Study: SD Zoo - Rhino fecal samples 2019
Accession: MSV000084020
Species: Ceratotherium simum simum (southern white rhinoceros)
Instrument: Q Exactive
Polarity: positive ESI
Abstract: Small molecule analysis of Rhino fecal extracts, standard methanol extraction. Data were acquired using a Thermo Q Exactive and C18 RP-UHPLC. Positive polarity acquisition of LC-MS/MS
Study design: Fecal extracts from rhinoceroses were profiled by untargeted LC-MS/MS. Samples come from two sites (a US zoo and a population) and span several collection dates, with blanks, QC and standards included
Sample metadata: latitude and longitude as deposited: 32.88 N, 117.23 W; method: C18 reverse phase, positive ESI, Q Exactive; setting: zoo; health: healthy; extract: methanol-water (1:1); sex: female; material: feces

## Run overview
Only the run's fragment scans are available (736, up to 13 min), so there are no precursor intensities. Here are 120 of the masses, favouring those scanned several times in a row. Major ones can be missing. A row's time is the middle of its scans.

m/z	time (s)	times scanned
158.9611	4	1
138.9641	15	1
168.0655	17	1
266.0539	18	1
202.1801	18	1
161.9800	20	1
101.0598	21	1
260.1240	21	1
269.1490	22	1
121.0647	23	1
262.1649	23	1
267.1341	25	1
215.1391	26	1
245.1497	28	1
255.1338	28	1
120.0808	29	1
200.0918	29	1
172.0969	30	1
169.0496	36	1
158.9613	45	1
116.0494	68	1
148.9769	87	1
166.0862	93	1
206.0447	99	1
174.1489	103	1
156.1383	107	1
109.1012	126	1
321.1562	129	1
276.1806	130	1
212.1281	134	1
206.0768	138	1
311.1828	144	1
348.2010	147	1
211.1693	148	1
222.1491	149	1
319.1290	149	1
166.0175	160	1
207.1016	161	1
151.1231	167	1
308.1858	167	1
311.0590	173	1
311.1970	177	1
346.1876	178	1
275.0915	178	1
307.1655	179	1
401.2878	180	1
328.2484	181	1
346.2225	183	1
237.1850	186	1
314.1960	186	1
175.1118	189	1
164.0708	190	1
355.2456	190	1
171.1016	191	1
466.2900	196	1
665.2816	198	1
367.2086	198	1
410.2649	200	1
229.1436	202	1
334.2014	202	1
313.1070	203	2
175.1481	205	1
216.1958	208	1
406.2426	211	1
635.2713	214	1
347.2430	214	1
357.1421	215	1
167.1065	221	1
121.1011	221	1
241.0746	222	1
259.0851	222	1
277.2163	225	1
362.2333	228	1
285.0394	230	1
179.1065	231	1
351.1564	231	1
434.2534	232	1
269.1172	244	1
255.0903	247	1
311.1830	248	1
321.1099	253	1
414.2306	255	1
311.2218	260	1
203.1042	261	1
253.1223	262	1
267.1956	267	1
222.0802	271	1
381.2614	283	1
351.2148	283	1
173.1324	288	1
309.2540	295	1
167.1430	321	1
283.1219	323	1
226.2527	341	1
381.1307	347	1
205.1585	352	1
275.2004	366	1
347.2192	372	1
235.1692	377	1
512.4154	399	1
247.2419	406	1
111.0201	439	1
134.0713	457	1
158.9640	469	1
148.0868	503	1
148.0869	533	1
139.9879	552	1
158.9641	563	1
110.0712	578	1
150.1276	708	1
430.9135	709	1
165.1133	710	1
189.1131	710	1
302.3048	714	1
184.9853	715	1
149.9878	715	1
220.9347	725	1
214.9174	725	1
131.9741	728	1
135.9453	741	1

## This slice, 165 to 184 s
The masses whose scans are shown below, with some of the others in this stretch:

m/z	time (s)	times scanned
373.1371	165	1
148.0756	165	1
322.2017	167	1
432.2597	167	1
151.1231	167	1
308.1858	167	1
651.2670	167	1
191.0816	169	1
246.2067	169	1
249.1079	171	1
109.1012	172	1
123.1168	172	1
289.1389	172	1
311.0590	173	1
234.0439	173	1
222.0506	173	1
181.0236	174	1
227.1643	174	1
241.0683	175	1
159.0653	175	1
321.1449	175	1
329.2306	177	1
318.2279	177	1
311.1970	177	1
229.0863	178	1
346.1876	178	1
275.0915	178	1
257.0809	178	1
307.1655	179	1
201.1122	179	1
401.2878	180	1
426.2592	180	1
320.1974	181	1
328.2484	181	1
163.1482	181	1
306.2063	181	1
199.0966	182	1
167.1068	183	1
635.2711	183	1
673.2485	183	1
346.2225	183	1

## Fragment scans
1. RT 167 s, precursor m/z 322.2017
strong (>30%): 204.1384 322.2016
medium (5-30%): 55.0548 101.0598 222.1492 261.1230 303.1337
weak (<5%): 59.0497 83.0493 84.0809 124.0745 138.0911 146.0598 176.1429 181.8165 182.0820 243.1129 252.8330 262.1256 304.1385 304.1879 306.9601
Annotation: Composition C18H28NO4+; not identified further. (p = 1.00).
Peak assignments: 55.0548 C4H7+; 59.0497 C3H7O+; 83.0493 C5H7O+; 101.0598 C5H9O2+; 138.0911 C8H12NO+; 146.0598 C9H8NO+; 176.1429 C12H18N+; 204.1384 C13H18NO+; 222.1492 C13H20NO2+; 322.2016 C18H28NO4+ precursor

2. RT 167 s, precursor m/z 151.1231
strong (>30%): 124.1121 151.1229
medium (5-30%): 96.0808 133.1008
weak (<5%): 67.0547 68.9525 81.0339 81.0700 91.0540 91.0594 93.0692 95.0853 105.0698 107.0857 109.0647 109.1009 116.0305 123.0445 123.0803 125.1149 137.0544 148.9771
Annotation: Composition C9H15N2+; not identified further. (p = 0.99).
Peak assignments: 67.0547 C5H7+ (loss of C4H8N2); 81.0700 C6H9+ (loss of C3H6N2); 91.0540 C7H7+ (loss of C2H8N2); 95.0853 C7H11+ (loss of C2H4N2); 96.0808 C6H10N+ (loss of C3H5N); 105.0698 C8H9+ (loss of CH6N2); 107.0857 C8H11+ (loss of CH4N2); 109.1009 C8H13+ (loss of CH2N2); 124.1121 C8H14N+ (loss of HCN); 151.1229 C9H15N2+ precursor

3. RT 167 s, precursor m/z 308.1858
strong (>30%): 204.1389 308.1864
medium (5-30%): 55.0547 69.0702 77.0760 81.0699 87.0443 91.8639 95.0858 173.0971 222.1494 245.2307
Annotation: Composition C17H26NO4+; not identified further. (p = 0.99).
Peak assignments: 55.0547 C4H7+; 69.0702 C5H9+; 81.0699 C6H9+; 87.0443 C4H7O2+; 95.0858 C7H11+; 173.0971 C12H13O+; 204.1389 C13H18NO+; 222.1494 C13H20NO2+ (loss of C4H6O2); 308.1864 C17H26NO4+ precursor

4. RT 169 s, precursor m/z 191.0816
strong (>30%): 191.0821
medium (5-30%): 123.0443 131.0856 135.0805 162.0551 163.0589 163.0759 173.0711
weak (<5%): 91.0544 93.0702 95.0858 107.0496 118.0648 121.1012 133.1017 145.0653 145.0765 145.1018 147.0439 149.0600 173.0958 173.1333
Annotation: Composition C10H11N2O2+; not identified further. (p = 1.00).
Peak assignments: 91.0544 C7H7+; 93.0702 C7H9+ (loss of C3H2N2O2); 95.0858 C7H11+ (loss of C3N2O2); 107.0496 C7H7O+ (loss of C3H4N2O); 118.0648 C8H8N+ (loss of C2H3NO2); 123.0443 C7H7O2+ (loss of C3H4N2); 135.0805 C9H11O+ (loss of CN2O); 145.0765 C9H9N2+ (loss of CH2O2); 147.0439 C9H7O2+ (loss of CH4N2); 149.0600 C9H9O2+ (loss of CH2N2); 162.0551 C9H8NO2+ (loss of CH3N); 173.0711 C10H9N2O+ (loss of H2O); 191.0821 C10H11N2O2+ precursor

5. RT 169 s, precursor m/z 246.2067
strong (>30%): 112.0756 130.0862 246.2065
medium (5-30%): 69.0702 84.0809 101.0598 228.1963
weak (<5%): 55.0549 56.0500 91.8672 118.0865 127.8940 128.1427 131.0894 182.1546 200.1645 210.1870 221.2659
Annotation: Ion C13H28NO3+, likely [M+H]+ of C13H27NO3; structure open. (p = 0.99).
Peak assignments: 55.0549 C4H7+; 56.0500 C3H6N+; 69.0702 C5H9+; 84.0809 C5H10N+; 101.0598 C5H9O2+; 112.0756 C6H10NO+; 118.0865 C5H12NO2+; 128.1427 C8H18N+; 130.0862 C6H12NO2+; 182.1546 C11H20NO+; 200.1645 C11H22NO2+ (loss of C2H6O); 228.1963 C13H26NO2+ (loss of H2O); 246.2065 C13H28NO3+ precursor

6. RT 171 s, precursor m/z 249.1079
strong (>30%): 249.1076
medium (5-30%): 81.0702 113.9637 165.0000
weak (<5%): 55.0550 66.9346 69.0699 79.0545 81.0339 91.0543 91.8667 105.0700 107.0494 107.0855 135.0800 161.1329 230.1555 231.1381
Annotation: Tentative composition C9H17N2O6+. This spectrum alone may not be enough to confirm it.

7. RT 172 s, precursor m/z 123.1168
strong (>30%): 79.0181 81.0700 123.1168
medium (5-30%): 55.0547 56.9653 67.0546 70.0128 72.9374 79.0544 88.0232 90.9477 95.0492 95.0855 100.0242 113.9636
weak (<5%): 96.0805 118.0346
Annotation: Composition C9H15+; not identified further. (p = 0.98).
Peak assignments: 55.0547 C4H7+ (loss of C5H8); 67.0546 C5H7+ (loss of C4H8); 79.0544 C6H7+ (loss of C3H8); 81.0700 C6H9+ (loss of C3H6); 95.0855 C7H11+ (loss of C2H4); 123.1168 C9H15+ precursor

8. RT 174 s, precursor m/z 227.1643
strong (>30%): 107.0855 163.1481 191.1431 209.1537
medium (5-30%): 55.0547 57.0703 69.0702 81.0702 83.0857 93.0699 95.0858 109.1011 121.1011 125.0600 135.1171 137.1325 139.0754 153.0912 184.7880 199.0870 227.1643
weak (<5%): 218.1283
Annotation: Ion C13H23O3+, likely [M+H]+ of C13H22O3; structure open. (p = 0.91).
Peak assignments: 55.0547 C4H7+; 57.0703 C4H9+; 69.0702 C5H9+; 81.0702 C6H9+; 83.0857 C6H11+; 93.0699 C7H9+; 95.0858 C7H11+; 107.0855 C8H11+; 109.1011 C8H13+; 121.1011 C9H13+; 125.0600 C7H9O2+; 135.1171 C10H15+ (loss of C3H8O3); 137.1325 C10H17+ (loss of C3H6O3); 139.0754 C8H11O2+ (loss of C5H12O); 153.0912 C9H13O2+ (loss of C4H10O); 163.1481 C12H19+ (loss of CH2O2 + H2O); 191.1431 C13H19O+ (loss of 2 H2O); 209.1537 C13H21O2+ (loss of H2O); 227.1643 C13H23O3+ precursor

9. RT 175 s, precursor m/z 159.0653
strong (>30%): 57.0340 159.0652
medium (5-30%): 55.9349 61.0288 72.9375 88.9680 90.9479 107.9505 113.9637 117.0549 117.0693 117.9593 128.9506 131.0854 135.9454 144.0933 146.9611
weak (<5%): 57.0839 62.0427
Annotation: Tentative composition C7H11O4+. Possibly formed in the source. (p = 0.82).
Peak assignments: 57.0340 C3H5O+; 61.0288 C2H5O2+ (loss of C5H6O2); 117.0549 C5H9O3+ (loss of C2H2O); 159.0652 C7H11O4+ precursor

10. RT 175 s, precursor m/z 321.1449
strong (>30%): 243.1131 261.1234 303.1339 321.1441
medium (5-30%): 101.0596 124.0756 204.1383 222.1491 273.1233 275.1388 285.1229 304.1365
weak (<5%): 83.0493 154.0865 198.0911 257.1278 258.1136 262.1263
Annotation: Ion C16H21N2O5+, likely [M+H]+ of C16H20N2O5; structure open. (p = 0.79).
Peak assignments: 83.0493 C5H7O+; 101.0596 C5H9O2+; 124.0756 C7H10NO+; 204.1383 C13H18NO+; 222.1491 C13H20NO2+ (loss of C3HNO3); 243.1131 C14H15N2O2+ (loss of C2H6O3); 261.1234 C14H17N2O3+ (loss of C2H4O2); 273.1233 C15H17N2O3+ (loss of CH4O2); 275.1388 C15H19N2O3+ (loss of CH2O2); 285.1229 C16H17N2O3+ (loss of 2 H2O); 303.1339 C16H19N2O4+ (loss of H2O); 321.1441 C16H21N2O5+ precursor

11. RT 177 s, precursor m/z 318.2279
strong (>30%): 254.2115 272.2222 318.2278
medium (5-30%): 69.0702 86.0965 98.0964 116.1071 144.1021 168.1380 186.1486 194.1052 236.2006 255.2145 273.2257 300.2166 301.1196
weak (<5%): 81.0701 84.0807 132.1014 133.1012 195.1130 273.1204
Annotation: Ion C16H32NO5+, likely [M+H]+ of C16H31NO5; structure open. (p = 0.98). Class: Carboxylic acids and derivatives.
Peak assignments: 69.0702 C5H9+; 81.0701 C6H9+; 86.0965 C5H12N+; 98.0964 C6H12N+; 116.1071 C6H14NO+; 144.1021 C7H14NO2+; 168.1380 C10H18NO+; 186.1486 C10H20NO2+; 236.2006 C15H26NO+; 254.2115 C15H28NO2+ (loss of CH2O2 + H2O); 272.2222 C15H30NO3+ (loss of CH2O2); 300.2166 C16H30NO4+ (loss of H2O); 318.2278 C16H32NO5+ precursor

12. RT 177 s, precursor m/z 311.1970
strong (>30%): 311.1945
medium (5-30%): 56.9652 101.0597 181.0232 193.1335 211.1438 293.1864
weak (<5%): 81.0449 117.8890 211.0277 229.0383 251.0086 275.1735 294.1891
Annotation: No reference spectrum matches. No confident formula. Neutral losses: H2O to 293.1864. Small ions: 101.0597 C5H9O2+, 81.0449 C4H5N2+.

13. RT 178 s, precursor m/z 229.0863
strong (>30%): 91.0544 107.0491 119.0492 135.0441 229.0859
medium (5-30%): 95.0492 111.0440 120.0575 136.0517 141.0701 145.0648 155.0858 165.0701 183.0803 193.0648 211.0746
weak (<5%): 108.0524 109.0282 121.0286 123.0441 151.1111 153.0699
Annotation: Composition C14H13O3+; not identified further. (p = 1.00).
Peak assignments: 91.0544 C7H7+; 95.0492 C6H7O+; 107.0491 C7H7O+; 111.0440 C6H7O2+; 119.0492 C8H7O+; 135.0441 C8H7O2+ (loss of C6H6O); 141.0701 C11H9+ (loss of C3H4O3); 145.0648 C10H9O+ (loss of C4H4O2); 155.0858 C12H11+ (loss of C2H2O3); 165.0701 C13H9+ (loss of CH2O2 + H2O); 183.0803 C13H11O+ (loss of CH2O2); 193.0648 C14H9O+ (loss of 2 H2O); 211.0746 C14H11O2+ (loss of H2O); 229.0859 C14H13O3+ precursor

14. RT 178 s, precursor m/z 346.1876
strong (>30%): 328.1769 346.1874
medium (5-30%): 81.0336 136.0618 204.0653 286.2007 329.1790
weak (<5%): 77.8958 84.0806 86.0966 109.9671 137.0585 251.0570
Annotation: Formula C17H23N5O3 ([M+H]+), rings plus double bonds: 9. No structure assigned.
Peak assignments: 81.0336 C5H5O+; 84.0806 C5H10N+; 136.0618 C5H6N5+; 204.0653 C11H10NO3+; 328.1769 C17H22N5O2+ (loss of H2O); 346.1874 C17H24N5O3+ precursor

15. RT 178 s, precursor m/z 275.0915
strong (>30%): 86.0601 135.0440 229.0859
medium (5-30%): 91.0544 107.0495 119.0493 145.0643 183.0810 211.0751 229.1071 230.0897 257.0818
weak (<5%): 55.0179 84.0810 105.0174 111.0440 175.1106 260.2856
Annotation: Ion C15H15O5+, likely [M+H]+ of C15H14O5; structure open. (p = 0.98). Class: Stilbenes.
Peak assignments: 91.0544 C7H7+; 107.0495 C7H7O+; 119.0493 C8H7O+; 135.0440 C8H7O2+; 145.0643 C10H9O+; 183.0810 C13H11O+ (loss of C2H4O4); 211.0751 C14H11O2+ (loss of CH2O2 + H2O); 229.0859 C14H13O3+ (loss of CH2O2); 257.0818 C15H13O4+ (loss of H2O)

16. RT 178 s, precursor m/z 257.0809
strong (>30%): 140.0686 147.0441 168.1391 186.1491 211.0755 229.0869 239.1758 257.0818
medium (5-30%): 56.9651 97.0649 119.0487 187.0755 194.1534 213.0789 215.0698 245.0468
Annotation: Composition C15H13O4+; not identified further.

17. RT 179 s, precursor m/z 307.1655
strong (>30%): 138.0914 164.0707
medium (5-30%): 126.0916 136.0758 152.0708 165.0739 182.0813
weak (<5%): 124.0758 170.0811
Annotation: Composition C16H23N2O4+; not identified further. (p = 0.99).
Peak assignments: 126.0916 C7H12NO+; 136.0758 C8H10NO+; 138.0914 C8H12NO+; 152.0708 C8H10NO2+; 164.0707 C9H10NO2+; 182.0813 C9H12NO3+

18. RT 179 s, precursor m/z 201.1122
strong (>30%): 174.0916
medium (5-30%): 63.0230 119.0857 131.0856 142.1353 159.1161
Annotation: Composition C10H17O4+; not identified further. Possibly formed in the source. Some main peaks are unassigned, so the spectrum may be mixed.

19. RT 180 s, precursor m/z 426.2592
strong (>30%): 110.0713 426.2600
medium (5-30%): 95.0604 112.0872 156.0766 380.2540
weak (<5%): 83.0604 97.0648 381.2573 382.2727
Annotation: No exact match. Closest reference: 3-hydroxytetradecanoyl histidine, CCCCCCCCCCCC(O)CC(=O)NC(Cc1c[nH]cn1)C(=O)O ([M+H]+ 382.2700), shifted by +43.9898 (+CO2). Formula C21H35N3O6, [M+H]+. The link is tentative.
Peak assignments: 83.0604 C4H7N2+; 95.0604 C5H7N2+; 110.0713 C5H8N3+; 112.0872 C5H10N3+; 156.0766 C6H10N3O2+; 380.2540 C20H34N3O4+ (loss of CH2O2); 426.2600 C21H36N3O6+ precursor

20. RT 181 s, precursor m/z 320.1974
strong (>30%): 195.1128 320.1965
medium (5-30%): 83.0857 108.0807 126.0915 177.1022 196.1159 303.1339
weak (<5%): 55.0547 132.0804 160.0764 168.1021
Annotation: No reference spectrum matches. Candidate ion formulas, none certain: C17H26N3O3+, score 0.69. The first would be C17H25N3O3 as [M+H]+. Assuming C17H26N3O3+: assigned ions: 195.1128 C10H15N2O2+, 177.1022 C10H13N2O+, 168.1021 C9H14NO2+, 126.0915 C7H12NO+, 108.0807 C7H10N+, 83.0857 C6H11+, 55.0547 C4H7+.

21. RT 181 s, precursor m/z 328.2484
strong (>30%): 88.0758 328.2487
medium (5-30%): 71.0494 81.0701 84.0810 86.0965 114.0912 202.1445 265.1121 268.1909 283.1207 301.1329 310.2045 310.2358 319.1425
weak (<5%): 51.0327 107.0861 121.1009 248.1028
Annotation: Composition C18H34NO4+; not identified further. (p = 0.97).
Peak assignments: 71.0494 C4H7O+; 81.0701 C6H9+; 84.0810 C5H10N+; 86.0965 C5H12N+; 88.0758 C4H10NO+; 107.0861 C8H11+; 114.0912 C6H12NO+; 121.1009 C9H13+; 202.1445 C10H20NO3+; 268.1909 C15H26NO3+ (loss of C3H8O); 328.2487 C18H34NO4+ precursor

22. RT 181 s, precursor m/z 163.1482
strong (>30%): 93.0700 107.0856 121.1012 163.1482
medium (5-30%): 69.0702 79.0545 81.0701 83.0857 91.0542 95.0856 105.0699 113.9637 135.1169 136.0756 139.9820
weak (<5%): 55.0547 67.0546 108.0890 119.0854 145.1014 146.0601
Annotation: Composition C12H19+; not identified further. (p = 0.99).
Peak assignments: 55.0547 C4H7+; 69.0702 C5H9+ (loss of C7H10); 79.0545 C6H7+ (loss of C6H12); 81.0701 C6H9+ (loss of C6H10); 83.0857 C6H11+ (loss of C6H8); 91.0542 C7H7+ (loss of C5H12); 93.0700 C7H9+ (loss of C5H10); 95.0856 C7H11+ (loss of C5H8); 105.0699 C8H9+ (loss of C4H10); 107.0856 C8H11+ (loss of C4H8); 119.0854 C9H11+ (loss of C3H8); 121.1012 C9H13+ (loss of C3H6); 135.1169 C10H15+ (loss of C2H4); 163.1482 C12H19+ precursor

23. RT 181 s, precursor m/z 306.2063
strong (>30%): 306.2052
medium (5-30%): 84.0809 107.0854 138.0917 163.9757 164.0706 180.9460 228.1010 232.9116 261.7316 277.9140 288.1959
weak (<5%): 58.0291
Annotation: Ion C18H28NO3+, likely [M+H]+ of C18H27NO3; structure open. (p = 0.81).
Peak assignments: 58.0291 C2H4NO+; 84.0809 C5H10N+; 107.0854 C8H11+; 138.0917 C8H12NO+; 164.0706 C9H10NO2+; 288.1959 C18H26NO2+ (loss of H2O); 306.2052 C18H28NO3+ precursor

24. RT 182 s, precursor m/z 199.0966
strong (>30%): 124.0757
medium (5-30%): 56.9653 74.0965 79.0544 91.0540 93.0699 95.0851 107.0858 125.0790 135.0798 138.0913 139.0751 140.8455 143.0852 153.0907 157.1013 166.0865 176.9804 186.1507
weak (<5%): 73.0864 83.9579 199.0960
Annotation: Ion C10H15O4+, likely [M+H]+ of C10H14O4; structure open. Some main peaks are unassigned, so the spectrum may be mixed.

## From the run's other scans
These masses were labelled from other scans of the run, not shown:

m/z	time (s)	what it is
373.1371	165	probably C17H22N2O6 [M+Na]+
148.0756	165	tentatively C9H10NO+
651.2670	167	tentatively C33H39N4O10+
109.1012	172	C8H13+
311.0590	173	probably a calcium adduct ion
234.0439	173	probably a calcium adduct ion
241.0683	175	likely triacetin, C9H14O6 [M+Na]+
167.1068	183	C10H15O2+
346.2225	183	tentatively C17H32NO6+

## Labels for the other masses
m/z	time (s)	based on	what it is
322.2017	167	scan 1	C18H28NO4+
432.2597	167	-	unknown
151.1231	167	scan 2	C9H15N2+
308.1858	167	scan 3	C17H26NO4+
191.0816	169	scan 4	C10H11N2O2+
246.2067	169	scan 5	probably C13H27NO3 [M+H]+
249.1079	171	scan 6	tentatively C9H17N2O6+
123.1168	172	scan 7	C9H15+
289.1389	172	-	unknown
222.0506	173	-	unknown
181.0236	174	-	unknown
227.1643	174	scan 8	probably C13H22O3 [M+H]+
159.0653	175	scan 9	tentatively C7H11O4+
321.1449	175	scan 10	probably C16H20N2O5 [M+H]+
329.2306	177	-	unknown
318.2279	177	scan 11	probably C16H31NO5 [M+H]+
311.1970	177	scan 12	unknown
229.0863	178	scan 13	C14H13O3+
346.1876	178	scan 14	probably C17H23N5O3 [M+H]+
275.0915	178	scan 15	probably C15H14O5 [M+H]+
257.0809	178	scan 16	probably C15H13O4+
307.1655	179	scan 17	C16H23N2O4+
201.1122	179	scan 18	probably C10H17O4+ (the spectrum may be mixed)
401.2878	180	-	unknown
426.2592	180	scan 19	probably C21H35N3O6 [M+H]+
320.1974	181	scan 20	unknown
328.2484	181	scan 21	C18H34NO4+
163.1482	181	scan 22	C12H19+
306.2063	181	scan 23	probably C18H27NO3 [M+H]+
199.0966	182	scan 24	probably C10H14O4 [M+H]+ (the spectrum may be mixed)
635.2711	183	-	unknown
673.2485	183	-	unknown